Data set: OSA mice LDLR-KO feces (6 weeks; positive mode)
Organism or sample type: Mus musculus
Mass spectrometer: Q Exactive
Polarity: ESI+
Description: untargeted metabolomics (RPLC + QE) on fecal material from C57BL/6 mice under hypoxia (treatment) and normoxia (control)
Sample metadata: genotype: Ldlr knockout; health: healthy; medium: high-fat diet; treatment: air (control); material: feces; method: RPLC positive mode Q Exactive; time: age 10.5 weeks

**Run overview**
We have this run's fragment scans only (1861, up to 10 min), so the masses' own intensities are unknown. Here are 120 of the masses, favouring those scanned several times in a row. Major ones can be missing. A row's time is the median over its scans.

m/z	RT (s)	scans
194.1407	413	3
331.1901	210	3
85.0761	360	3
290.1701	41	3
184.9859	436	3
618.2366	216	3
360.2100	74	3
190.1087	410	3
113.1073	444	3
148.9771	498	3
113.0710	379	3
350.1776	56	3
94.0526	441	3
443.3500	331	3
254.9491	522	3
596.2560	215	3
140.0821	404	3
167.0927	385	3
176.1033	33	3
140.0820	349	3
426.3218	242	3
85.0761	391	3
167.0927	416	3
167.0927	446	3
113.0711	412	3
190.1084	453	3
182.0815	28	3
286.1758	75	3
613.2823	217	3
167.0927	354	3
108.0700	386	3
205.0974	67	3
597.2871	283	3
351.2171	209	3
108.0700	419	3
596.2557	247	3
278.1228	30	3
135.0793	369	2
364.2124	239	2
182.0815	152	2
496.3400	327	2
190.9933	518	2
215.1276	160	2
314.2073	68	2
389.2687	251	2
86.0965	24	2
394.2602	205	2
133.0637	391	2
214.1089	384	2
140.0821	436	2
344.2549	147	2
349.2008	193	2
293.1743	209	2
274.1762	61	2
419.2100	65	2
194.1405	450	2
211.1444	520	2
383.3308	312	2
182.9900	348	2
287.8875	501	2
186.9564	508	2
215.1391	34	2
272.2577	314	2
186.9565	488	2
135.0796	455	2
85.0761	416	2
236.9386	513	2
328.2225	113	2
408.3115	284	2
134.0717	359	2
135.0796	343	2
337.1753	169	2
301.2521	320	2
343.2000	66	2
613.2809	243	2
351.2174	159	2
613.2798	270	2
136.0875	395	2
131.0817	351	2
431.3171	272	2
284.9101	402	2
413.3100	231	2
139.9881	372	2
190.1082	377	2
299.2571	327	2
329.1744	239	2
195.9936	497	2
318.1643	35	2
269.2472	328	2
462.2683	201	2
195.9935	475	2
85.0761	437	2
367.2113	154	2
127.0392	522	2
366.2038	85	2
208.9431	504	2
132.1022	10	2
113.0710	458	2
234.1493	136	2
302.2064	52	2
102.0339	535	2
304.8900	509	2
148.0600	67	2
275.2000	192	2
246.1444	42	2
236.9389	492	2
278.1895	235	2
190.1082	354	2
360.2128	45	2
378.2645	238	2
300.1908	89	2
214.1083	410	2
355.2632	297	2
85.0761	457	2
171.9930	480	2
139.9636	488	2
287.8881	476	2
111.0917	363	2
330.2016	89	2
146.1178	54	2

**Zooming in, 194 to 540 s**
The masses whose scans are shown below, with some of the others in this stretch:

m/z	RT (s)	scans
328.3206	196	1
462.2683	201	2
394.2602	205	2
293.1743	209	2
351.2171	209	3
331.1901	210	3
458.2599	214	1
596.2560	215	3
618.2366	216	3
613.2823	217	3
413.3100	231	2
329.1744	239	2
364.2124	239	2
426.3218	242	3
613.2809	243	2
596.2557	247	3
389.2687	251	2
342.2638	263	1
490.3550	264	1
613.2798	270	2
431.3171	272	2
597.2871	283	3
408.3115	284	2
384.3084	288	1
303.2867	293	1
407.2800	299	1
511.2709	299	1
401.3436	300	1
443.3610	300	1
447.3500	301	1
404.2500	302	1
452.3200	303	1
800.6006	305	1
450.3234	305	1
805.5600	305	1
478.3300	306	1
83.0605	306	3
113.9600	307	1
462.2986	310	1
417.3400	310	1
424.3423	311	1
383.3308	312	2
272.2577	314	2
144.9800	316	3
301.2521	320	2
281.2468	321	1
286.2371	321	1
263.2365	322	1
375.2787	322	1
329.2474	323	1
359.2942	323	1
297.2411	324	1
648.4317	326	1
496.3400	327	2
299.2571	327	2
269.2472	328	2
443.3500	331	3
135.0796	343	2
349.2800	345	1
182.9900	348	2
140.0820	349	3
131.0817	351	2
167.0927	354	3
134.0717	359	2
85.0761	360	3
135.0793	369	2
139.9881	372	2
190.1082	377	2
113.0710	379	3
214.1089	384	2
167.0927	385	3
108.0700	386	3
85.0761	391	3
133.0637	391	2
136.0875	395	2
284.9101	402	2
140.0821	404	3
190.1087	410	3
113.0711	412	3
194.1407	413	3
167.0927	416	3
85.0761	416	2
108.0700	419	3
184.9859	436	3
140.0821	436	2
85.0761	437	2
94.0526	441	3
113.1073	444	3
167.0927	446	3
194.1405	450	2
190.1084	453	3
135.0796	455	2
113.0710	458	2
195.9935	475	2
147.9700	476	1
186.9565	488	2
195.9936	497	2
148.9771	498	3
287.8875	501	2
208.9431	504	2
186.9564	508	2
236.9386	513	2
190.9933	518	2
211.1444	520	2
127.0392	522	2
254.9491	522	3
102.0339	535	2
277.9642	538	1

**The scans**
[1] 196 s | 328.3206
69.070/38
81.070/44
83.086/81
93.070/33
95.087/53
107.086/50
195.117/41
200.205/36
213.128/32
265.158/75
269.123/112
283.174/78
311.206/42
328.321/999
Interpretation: By mass alone: 107.086 C8H11+, 95.087 C7H11+, 93.070 C7H9+, 83.086 C6H11+, 81.070 C6H9+, 69.070 C5H9+. Formula: undetermined. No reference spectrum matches.

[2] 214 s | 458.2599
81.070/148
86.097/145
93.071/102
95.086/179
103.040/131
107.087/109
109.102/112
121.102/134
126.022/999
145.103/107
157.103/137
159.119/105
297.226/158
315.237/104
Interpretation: By mass alone: 121.102 C9H13+, 95.086 C7H11+, 93.071 C7H9+, 86.097 C5H12N+, 81.070 C6H9+. Formula: undetermined. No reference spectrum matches.

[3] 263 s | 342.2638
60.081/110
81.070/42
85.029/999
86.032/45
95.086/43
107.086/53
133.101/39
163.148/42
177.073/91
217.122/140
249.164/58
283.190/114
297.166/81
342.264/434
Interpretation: acylcarnitine; CAR 12:1; C19H35NO4; [M+H]+.
Peaks:
342.264 precursor
283.190 C16H27O4+ loss of C3H9N
163.148 C12H19+
107.086 C8H11+
95.086 C7H11+
85.029 C4H5O2+
81.070 C6H9+
60.081 C3H10N+

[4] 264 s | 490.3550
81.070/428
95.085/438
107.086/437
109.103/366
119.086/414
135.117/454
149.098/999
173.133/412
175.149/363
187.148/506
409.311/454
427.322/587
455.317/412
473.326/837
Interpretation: Ion formula C29H48NO5+; adduct and structure open. Confidence 0.96.
Peaks:
473.326 C29H45O5+ loss of NH3
455.317 C29H43O4+ loss of H2O + NH3
427.322 C28H43O3+ loss of CH5NO2
409.311 C28H41O2+
187.148 C14H19+
175.149 C13H19+
173.133 C13H17+
135.117 C10H15+
119.086 C9H11+
107.086 C8H11+
95.085 C7H11+
81.070 C6H9+

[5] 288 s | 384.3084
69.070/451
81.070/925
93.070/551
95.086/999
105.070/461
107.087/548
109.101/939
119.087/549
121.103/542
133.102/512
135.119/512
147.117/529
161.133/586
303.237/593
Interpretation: Ion C22H42NO4+, likely [M+NH4]+ of C22H38O4; structure open.

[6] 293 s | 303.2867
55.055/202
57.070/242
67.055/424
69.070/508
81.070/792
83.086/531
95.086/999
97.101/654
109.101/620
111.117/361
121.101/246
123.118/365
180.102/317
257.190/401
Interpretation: By mass alone: 97.101 C7H13+, 95.086 C7H11+, 83.086 C6H11+, 81.070 C6H9+, 69.070 C5H9+, 67.055 C5H7+, 57.070 C4H9+, 55.055 C4H7+. Formula: undetermined. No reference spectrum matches.

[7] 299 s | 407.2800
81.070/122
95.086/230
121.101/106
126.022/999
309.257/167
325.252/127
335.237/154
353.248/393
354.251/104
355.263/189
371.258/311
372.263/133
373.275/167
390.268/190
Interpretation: Ion C24H39O5+, likely [M+H]+ of C24H38O5; structure open.

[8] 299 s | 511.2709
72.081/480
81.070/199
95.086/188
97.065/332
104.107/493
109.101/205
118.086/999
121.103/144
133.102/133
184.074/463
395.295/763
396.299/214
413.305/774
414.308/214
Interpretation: By mass alone: 133.102 C10H13+, 118.086 C5H12NO2+, 109.101 C8H13+, 104.107 C5H14NO+, 95.086 C7H11+, 81.070 C6H9+, 72.081 C4H10N+. Formula: undetermined. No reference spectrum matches.

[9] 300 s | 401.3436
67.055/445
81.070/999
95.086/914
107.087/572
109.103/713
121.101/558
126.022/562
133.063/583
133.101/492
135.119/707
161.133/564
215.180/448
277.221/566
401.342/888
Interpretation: Best ion formula, uncertain: C27H45O2+.

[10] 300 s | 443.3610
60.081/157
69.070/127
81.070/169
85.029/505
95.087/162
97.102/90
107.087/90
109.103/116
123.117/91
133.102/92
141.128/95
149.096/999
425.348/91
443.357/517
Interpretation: Formula candidates: C28H47N2O2+, score 0.51; C23H47N4O4+, score 0.09. If right, neutral C28H46N2O2, [M+H]+. Assuming C28H47N2O2+: peaks explained: 149.096 C10H13O+, 141.128 C9H17O+, 133.102 C10H13+, 123.117 C9H15+, 97.102 C7H13+, 95.087 C7H11+, 85.029 C4H5O2+, 81.070 C6H9+, 69.070 C5H9+, 60.081 C3H10N+. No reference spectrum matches.

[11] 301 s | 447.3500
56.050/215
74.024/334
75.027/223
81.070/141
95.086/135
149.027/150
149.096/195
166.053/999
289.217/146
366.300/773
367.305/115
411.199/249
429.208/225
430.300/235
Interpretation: Best ion formula, uncertain: C28H47O4+. A better scan would help confirm this. Much of the strong signal is not assigned to this ion.

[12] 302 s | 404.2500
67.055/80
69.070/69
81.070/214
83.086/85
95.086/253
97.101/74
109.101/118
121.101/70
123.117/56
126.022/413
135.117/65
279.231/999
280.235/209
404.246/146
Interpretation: By mass alone: 135.117 C10H15+, 123.117 C9H15+, 121.101 C9H13+, 109.101 C8H13+, 97.101 C7H13+, 95.086 C7H11+, 83.086 C6H11+, 81.070 C6H9+, 69.070 C5H9+, 67.055 C5H7+. Formula: undetermined. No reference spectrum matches.

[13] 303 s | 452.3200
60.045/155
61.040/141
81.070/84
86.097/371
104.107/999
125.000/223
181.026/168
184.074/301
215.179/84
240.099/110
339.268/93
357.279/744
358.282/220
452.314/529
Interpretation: By mass alone: 104.107 C5H14NO+, 86.097 C5H12N+, 81.070 C6H9+, 60.045 C2H6NO+. Formula: undetermined. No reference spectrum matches.

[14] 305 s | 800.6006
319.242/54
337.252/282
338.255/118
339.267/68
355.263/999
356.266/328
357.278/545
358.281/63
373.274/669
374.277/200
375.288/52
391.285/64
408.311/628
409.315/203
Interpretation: Best ion formula, uncertain: C48H82NO8+. Another ion of the same compound would help confirm this. Confidence 0.77.
Peaks:
408.311 C24H42NO4+
391.285 C24H39O4+
375.288 C24H39O3+
373.274 C24H37O3+
357.278 C24H37O2+
355.263 C24H35O2+
339.267 C24H35O+
337.252 C24H33O+
319.242 C24H31+

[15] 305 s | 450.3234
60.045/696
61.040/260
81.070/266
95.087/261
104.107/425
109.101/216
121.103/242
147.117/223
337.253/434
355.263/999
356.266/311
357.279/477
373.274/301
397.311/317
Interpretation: Best ion formula, uncertain: C26H44NO5+. Confidence 0.90.
Peaks:
373.274 C24H37O3+ loss of C2H7NO2
357.279 C24H37O2+ loss of C2H7NO3
355.263 C24H35O2+
337.253 C24H33O+
147.117 C11H15+
109.101 C8H13+
95.087 C7H11+
81.070 C6H9+

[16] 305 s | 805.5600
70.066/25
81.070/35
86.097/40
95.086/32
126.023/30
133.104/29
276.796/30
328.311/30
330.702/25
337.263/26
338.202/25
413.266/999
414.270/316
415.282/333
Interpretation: [M+Na]+ of C48H78O8; a weak lead is CC(CCC(=O)O)C1CCC2C3C(O)CC4CC(OC(=O)CCC(C)C5CCC6C7C(O)CC8CC(O)CCC8(C)C7CC(O)C56C)CCC4(C)C3CCC12C or something close to it. Another ion of the same compound would help confirm this. Confidence 0.51.

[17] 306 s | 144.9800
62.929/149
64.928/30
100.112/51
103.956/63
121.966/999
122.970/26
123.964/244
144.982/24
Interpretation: Reads as inorganic or metal-containing ion. Confidence 0.80.

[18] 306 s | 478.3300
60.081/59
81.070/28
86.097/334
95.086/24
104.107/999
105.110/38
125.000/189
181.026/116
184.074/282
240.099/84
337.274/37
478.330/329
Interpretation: A weak lead: LPC O-16:2, C24H48NO6P, [M+H]+. Confidence 0.51.
Peaks:
478.330 precursor
240.099 C8H19NO5P+
184.074 C5H15NO4P+
181.026 C5H10O5P+
125.000 C2H6O4P+
104.107 C5H14NO+
86.097 C5H12N+
60.081 C3H10N+

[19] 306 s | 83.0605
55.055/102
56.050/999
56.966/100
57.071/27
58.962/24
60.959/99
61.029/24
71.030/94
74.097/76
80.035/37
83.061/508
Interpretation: Ion C4H7N2+, likely [M+H]+ of C4H6N2; structure open. Confidence 0.94.
Chance of each structure for C4H6N2 [M+H]+:
Fomepizole, Cc1cn[nH]c1 0.34
4-methylimidazole, Cc1cnc[nH]1 0.06
something else 0.60
Peaks:
83.061 precursor
56.050 C3H6N+ loss of HCN

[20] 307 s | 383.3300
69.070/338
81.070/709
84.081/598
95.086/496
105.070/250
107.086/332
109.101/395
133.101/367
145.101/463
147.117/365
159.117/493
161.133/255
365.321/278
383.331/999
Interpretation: Mass differences fit H2O to 365.321. By mass alone: 161.133 C12H17+, 159.117 C12H15+, 147.117 C11H15+, 145.101 C11H13+, 133.101 C10H13+, 109.101 C8H13+, 107.086 C8H11+, 105.070 C8H9+, 95.086 C7H11+, 84.081 C5H10N+, 81.070 C6H9+, 69.070 C5H9+. Formula: undetermined. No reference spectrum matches.

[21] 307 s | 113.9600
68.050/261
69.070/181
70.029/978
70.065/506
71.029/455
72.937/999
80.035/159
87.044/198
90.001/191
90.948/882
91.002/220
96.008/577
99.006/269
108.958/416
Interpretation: Formula: undetermined. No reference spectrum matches.

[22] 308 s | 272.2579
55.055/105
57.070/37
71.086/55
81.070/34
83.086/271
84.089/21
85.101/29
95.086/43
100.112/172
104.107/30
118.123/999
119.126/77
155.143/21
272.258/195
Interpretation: Ion C16H34NO2+, likely [M+H]+ of C16H33NO2; structure open. Confidence 0.95.
Chance of each structure for C16H33NO2 [M+H]+:
N-(6-hydroxyhexyl)decanamide, CCCCCCCCCC(=O)NCCCCCCO 0.15
CCCCCCCCCC(=O)NC(CO)CCCC (in silico) 0.07
something else 0.78
Peaks:
272.258 precursor
118.123 C6H16NO+
100.112 C6H14N+
95.086 C7H11+
83.086 C6H11+
71.086 C5H11+
55.055 C4H7+

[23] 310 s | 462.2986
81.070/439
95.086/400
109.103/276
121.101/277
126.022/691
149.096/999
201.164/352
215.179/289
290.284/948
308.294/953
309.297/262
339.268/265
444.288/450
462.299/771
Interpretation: Mass differences fit H2O to 444.288. By mass alone: 121.101 C9H13+, 95.086 C7H11+, 81.070 C6H9+. Formula: undetermined. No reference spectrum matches.

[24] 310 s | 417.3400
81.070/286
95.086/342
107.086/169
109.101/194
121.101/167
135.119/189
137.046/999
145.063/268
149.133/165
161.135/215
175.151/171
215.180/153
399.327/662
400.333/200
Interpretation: By mass alone: 149.133 C11H17+, 121.101 C9H13+, 109.101 C8H13+, 107.086 C8H11+, 95.086 C7H11+, 81.070 C6H9+. Formula: undetermined. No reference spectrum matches.

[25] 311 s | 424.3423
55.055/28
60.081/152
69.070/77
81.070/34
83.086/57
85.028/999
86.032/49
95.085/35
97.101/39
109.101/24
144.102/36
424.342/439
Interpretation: Ion formula C25H46NO4+; adduct and structure open. Confidence 1.00. Likely class: Fatty Acyls.
Peaks:
424.342 precursor
85.028 C4H5O2+
83.086 C6H11+
69.070 C5H9+
60.081 C3H10N+

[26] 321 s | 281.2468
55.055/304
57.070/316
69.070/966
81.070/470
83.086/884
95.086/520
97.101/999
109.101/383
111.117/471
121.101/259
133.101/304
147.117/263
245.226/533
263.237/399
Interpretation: Ion formula C18H33O2+; adduct and structure open. Confidence 1.00. Likely class: Fatty Acyls.
Peaks:
263.237 C18H31O+ loss of H2O
245.226 C18H29+ loss of 2 H2O
147.117 C11H15+
133.101 C10H13+
121.101 C9H13+
111.117 C8H15+
109.101 C8H13+
97.101 C7H13+
95.086 C7H11+
83.086 C6H11+
81.070 C6H9+
69.070 C5H9+
57.070 C4H9+
55.055 C4H7+

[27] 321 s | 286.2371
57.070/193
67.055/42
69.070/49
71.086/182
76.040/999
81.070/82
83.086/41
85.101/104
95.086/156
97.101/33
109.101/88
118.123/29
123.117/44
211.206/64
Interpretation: Gly-C14:0, C16H31NO3, [M+H]+, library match (level 2). SMILES CCCCCCCCCCCCCC(=O)NCC(=O)O Branching and double-bond position are not determined by this spectrum.
Peaks:
123.117 C9H15+
109.101 C8H13+
97.101 C7H13+
95.086 C7H11+
85.101 C6H13+
83.086 C6H11+
81.070 C6H9+
76.040 C2H6NO2+
71.086 C5H11+
69.070 C5H9+
67.055 C5H7+
57.070 C4H9+

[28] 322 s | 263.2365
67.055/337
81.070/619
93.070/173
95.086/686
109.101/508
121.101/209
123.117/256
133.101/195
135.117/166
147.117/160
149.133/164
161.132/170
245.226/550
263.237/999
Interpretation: Ion formula C18H31O+; adduct and structure open. Confidence 1.00.
Peaks:
263.237 precursor
245.226 C18H29+ loss of H2O
161.132 C12H17+
149.133 C11H17+
147.117 C11H15+
135.117 C10H15+
133.101 C10H13+
123.117 C9H15+
121.101 C9H13+
109.101 C8H13+
95.086 C7H11+
93.070 C7H9+
81.070 C6H9+
67.055 C5H7+

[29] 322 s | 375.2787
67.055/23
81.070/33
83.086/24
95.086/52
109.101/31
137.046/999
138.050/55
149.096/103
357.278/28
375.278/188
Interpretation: By mass alone: 95.086 C7H11+. Formula candidates: C18H39N4O2S+, score 0.36. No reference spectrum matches.

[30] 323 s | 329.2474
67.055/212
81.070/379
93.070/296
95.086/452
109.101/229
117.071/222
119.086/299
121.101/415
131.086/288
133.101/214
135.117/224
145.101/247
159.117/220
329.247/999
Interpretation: Ion formula C22H33O2+; adduct and structure open. Confidence 1.00.
Peaks:
329.247 precursor
159.117 C12H15+
145.101 C11H13+
135.117 C10H15+
133.101 C10H13+
131.086 C10H11+
121.101 C9H13+
119.086 C9H11+
109.101 C8H13+
95.086 C7H11+
93.070 C7H9+
81.070 C6H9+
67.055 C5H7+

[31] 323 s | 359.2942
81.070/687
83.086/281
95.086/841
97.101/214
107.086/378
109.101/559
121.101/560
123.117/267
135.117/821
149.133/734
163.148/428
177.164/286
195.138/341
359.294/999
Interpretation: C24H40O3, seen as [M+H-H2O]+. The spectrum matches Lithocholic acid, CC(CCC(=O)O)C1CCC2C3CCC4CC(O)CCC4(C)C3CCC12C (MSI level 2).
Peaks:
359.294 precursor
195.138 C12H19O2+
177.164 C13H21+
163.148 C12H19+
149.133 C11H17+
135.117 C10H15+
123.117 C9H15+
121.101 C9H13+
109.101 C8H13+
107.086 C8H11+
97.101 C7H13+
95.086 C7H11+
83.086 C6H11+
81.070 C6H9+

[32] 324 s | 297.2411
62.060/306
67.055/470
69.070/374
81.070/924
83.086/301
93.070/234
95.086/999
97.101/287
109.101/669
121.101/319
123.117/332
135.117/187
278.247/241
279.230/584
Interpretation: Ion formula C18H33O3+; adduct and structure open. Confidence 1.00.
Peaks:
135.117 C10H15+
123.117 C9H15+
121.101 C9H13+
109.101 C8H13+
97.101 C7H13+
95.086 C7H11+
93.070 C7H9+
83.086 C6H11+
81.070 C6H9+
69.070 C5H9+
67.055 C5H7+

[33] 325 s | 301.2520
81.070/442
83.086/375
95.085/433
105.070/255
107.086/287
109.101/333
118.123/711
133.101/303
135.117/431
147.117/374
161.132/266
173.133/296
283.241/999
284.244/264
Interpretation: Ion formula C21H33O+; adduct and structure open. Confidence 1.00.
Chance of each structure for C21H32O [M+H]+:
Allylestrenol, C=CCC1(O)CCC2C3CCC4=CCCCC4C3CCC21C 0.20
5alpha-Pregn-2-en-20-one, CC(=O)C1CCC2C3CCC4CC=CCC4(C)C3CCC12C 0.10
CC12CCC3C(CCC4CCCCC43C)C1CC=C2CC=O 0.06
C=CC1CCC2C3CCC4CC(=O)CCC4(C)C3CCC12C 0.06
something else 0.58
Peaks:
283.241 C21H31+ loss of H2O
173.133 C13H17+
161.132 C12H17+
147.117 C11H15+
135.117 C10H15+
133.101 C10H13+
109.101 C8H13+
107.086 C8H11+
105.070 C8H9+
95.085 C7H11+
83.086 C6H11+
81.070 C6H9+

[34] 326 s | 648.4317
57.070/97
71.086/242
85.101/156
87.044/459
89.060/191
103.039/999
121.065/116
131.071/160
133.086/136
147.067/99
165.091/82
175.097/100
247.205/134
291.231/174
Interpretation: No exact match. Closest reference: Nonoxynol-9, CCCCCCCCCc1ccc(OCCOCCOCCOCCOCCOCCOCCOCCOCCO)cc1 ([M+NH4]+ 634.4525), shifted by +13.9793 (+O -H2). That gives C33H58O11 ([M+NH4]+). Suggests CH2 oxidized to a carbonyl. The link is tentative.
Peaks:
291.231 C19H31O2+
247.205 C17H27O+
175.097 C8H15O4+
165.091 C10H13O2+
133.086 C6H13O3+
131.071 C6H11O3+
121.065 C8H9O+
103.039 C4H7O3+
89.060 C4H9O2+
87.044 C4H7O2+
85.101 C6H13+
71.086 C5H11+
57.070 C4H9+

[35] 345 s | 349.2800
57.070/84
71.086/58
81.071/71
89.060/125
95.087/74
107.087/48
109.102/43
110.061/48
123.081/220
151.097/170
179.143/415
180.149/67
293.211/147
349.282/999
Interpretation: Formula candidates: C16H37N4O4+, score 0.54. If right, neutral C16H36N4O4, [M+H]+. Assuming C16H37N4O4+: assigned product ions: 179.143 C12H19O+, 151.097 C6H15O4+, 123.081 C8H11O+, 109.102 C8H13+, 95.087 C7H11+, 81.071 C6H9+, 71.086 C5H11+, 57.070 C4H9+. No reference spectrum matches.

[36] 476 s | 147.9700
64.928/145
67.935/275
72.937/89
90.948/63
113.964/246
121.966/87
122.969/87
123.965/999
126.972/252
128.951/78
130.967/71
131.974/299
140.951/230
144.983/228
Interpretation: Reads as inorganic or metal-containing ion. Confidence 0.80.

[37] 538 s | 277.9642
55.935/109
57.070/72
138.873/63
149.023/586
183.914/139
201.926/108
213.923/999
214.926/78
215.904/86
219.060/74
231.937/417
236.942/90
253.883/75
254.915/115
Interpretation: Reads as inorganic or metal-containing ion. Confidence 0.80.

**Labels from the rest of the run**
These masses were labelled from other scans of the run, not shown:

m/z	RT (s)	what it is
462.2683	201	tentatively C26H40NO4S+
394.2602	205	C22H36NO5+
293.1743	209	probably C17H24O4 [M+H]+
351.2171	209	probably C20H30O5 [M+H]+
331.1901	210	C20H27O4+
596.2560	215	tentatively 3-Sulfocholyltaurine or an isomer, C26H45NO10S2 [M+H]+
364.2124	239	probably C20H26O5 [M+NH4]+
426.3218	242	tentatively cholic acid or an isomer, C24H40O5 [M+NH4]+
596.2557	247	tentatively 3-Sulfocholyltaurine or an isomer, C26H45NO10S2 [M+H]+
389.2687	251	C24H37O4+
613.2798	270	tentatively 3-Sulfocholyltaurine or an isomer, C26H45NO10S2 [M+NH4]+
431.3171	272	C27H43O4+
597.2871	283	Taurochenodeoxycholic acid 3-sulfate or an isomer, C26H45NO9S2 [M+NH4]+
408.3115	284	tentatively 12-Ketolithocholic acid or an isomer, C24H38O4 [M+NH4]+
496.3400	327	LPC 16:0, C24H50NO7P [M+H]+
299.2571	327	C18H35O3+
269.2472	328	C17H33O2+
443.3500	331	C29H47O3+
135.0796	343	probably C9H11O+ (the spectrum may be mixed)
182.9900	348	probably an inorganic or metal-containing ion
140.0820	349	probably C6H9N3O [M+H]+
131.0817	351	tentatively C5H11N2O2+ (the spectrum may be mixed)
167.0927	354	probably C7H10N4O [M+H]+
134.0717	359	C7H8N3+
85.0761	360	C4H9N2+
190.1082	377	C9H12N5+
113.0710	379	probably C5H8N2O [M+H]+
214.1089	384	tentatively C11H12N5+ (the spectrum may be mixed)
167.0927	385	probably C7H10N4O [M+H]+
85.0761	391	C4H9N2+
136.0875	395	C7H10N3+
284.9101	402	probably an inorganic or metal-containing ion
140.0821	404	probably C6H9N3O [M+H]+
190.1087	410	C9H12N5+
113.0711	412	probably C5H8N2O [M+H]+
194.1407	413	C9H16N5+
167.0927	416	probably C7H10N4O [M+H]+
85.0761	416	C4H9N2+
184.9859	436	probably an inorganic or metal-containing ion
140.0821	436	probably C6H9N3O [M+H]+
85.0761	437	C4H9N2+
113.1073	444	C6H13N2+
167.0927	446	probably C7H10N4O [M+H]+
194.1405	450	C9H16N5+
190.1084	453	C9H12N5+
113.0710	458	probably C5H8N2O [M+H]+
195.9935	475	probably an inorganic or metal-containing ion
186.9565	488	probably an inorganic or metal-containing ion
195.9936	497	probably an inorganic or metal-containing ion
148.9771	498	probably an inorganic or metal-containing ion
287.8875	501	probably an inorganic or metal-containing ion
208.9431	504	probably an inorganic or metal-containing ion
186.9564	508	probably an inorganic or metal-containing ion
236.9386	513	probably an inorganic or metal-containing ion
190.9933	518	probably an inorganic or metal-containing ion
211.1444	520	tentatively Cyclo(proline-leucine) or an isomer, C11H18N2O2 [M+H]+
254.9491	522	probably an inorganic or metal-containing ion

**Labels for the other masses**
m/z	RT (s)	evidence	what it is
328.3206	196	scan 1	unassigned
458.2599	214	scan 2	unassigned
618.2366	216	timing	probably [M+Na]+ of the molecule that gives 596.2560 (tentatively 3-Sulfocholyltaurine or an isomer)
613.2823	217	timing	probably [M+NH4]+ of the molecule that gives 596.2560 (tentatively 3-Sulfocholyltaurine or an isomer)
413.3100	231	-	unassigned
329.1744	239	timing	probably [M+H-H2O]+ of the molecule that gives 364.2124 (C20H26O5)
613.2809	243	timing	probably [M+NH4]+ of the molecule that gives 596.2557 (tentatively 3-Sulfocholyltaurine or an isomer)
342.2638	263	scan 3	CAR 12:1, C19H35NO4 [M+H]+
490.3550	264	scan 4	C29H48NO5+
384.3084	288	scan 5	probably C22H38O4 [M+NH4]+
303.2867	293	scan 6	unassigned
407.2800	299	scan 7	probably C24H38O5 [M+H]+
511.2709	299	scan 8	unassigned
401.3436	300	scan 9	tentatively C27H45O2+
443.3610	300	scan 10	unassigned
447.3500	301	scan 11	tentatively C28H47O4+ (the spectrum may be mixed)
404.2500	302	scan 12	unassigned
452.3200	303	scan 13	unassigned
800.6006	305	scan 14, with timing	probably [M+NH4]+ of the molecule that gives 805.5600 (C48H78O8)
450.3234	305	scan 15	tentatively C26H44NO5+
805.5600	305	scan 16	tentatively CC(CCC(=O)O)C1CCC2C3C(O)CC4CC(OC(=O)CCC(C)C5CCC6C7C(O)CC8CC(O)CCC8(C)C7CC(O)C56C)CCC4(C)C3CCC12C or an isomer, C48H78O8 [M+Na]+
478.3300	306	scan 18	tentatively LPC O-16:2, C24H48NO6P [M+H]+
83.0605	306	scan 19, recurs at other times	probably C4H6N2 [M+H]+ (perhaps background, or a peak's tail)
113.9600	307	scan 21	unassigned
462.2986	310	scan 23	unassigned
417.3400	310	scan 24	unassigned
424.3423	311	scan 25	C25H46NO4+
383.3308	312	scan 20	unassigned
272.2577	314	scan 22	probably C16H33NO2 [M+H]+
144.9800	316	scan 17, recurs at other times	probably an inorganic or metal-containing ion (perhaps background, or a peak's tail)
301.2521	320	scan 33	C21H33O+
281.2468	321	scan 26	C18H33O2+
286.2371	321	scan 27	putatively Gly-C14:0 or an isomer, C16H31NO3 [M+H]+
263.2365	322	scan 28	C18H31O+
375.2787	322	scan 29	unassigned
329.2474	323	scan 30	C22H33O2+
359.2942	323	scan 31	putatively Lithocholic acid, C24H40O3 [M+H-H2O]+
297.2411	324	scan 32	C18H33O3+
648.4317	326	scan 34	probably C33H58O11 [M+NH4]+
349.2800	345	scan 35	unassigned
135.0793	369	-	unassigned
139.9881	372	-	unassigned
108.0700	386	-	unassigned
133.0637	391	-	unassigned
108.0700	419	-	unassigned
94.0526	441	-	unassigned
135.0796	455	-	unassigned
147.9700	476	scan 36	probably an inorganic or metal-containing ion
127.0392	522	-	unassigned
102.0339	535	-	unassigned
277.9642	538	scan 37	probably an inorganic or metal-containing ion

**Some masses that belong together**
- At 215 s, 3 masses probably come from one molecule, tentatively 3-Sulfocholyltaurine or an isomer (C26H45NO10S2): 596.2560 [M+H]+, 618.2366 [M+Na]+ and 613.2823 [M+NH4]+.
- At 239 s, 2 masses probably come from one molecule, C20H26O5: 364.2124 [M+NH4]+ and 329.1744 [M+H-H2O]+.
- At 247 s, 2 masses probably come from one molecule, tentatively 3-Sulfocholyltaurine or an isomer (C26H45NO10S2): 596.2557 [M+H]+ and 613.2809 [M+NH4]+.
- At 305 s, 2 masses probably come from one molecule, tentatively CC(CCC(=O)O)C1CCC2C3C(O)CC4CC(OC(=O)CCC(C)C5CCC6C7C(O)CC8CC(O)CCC8(C)C7CC(O)C56C)CCC4(C)C3CCC12C or an isomer (C48H78O8): 805.5600 [M+Na]+ and 800.6006 [M+NH4]+.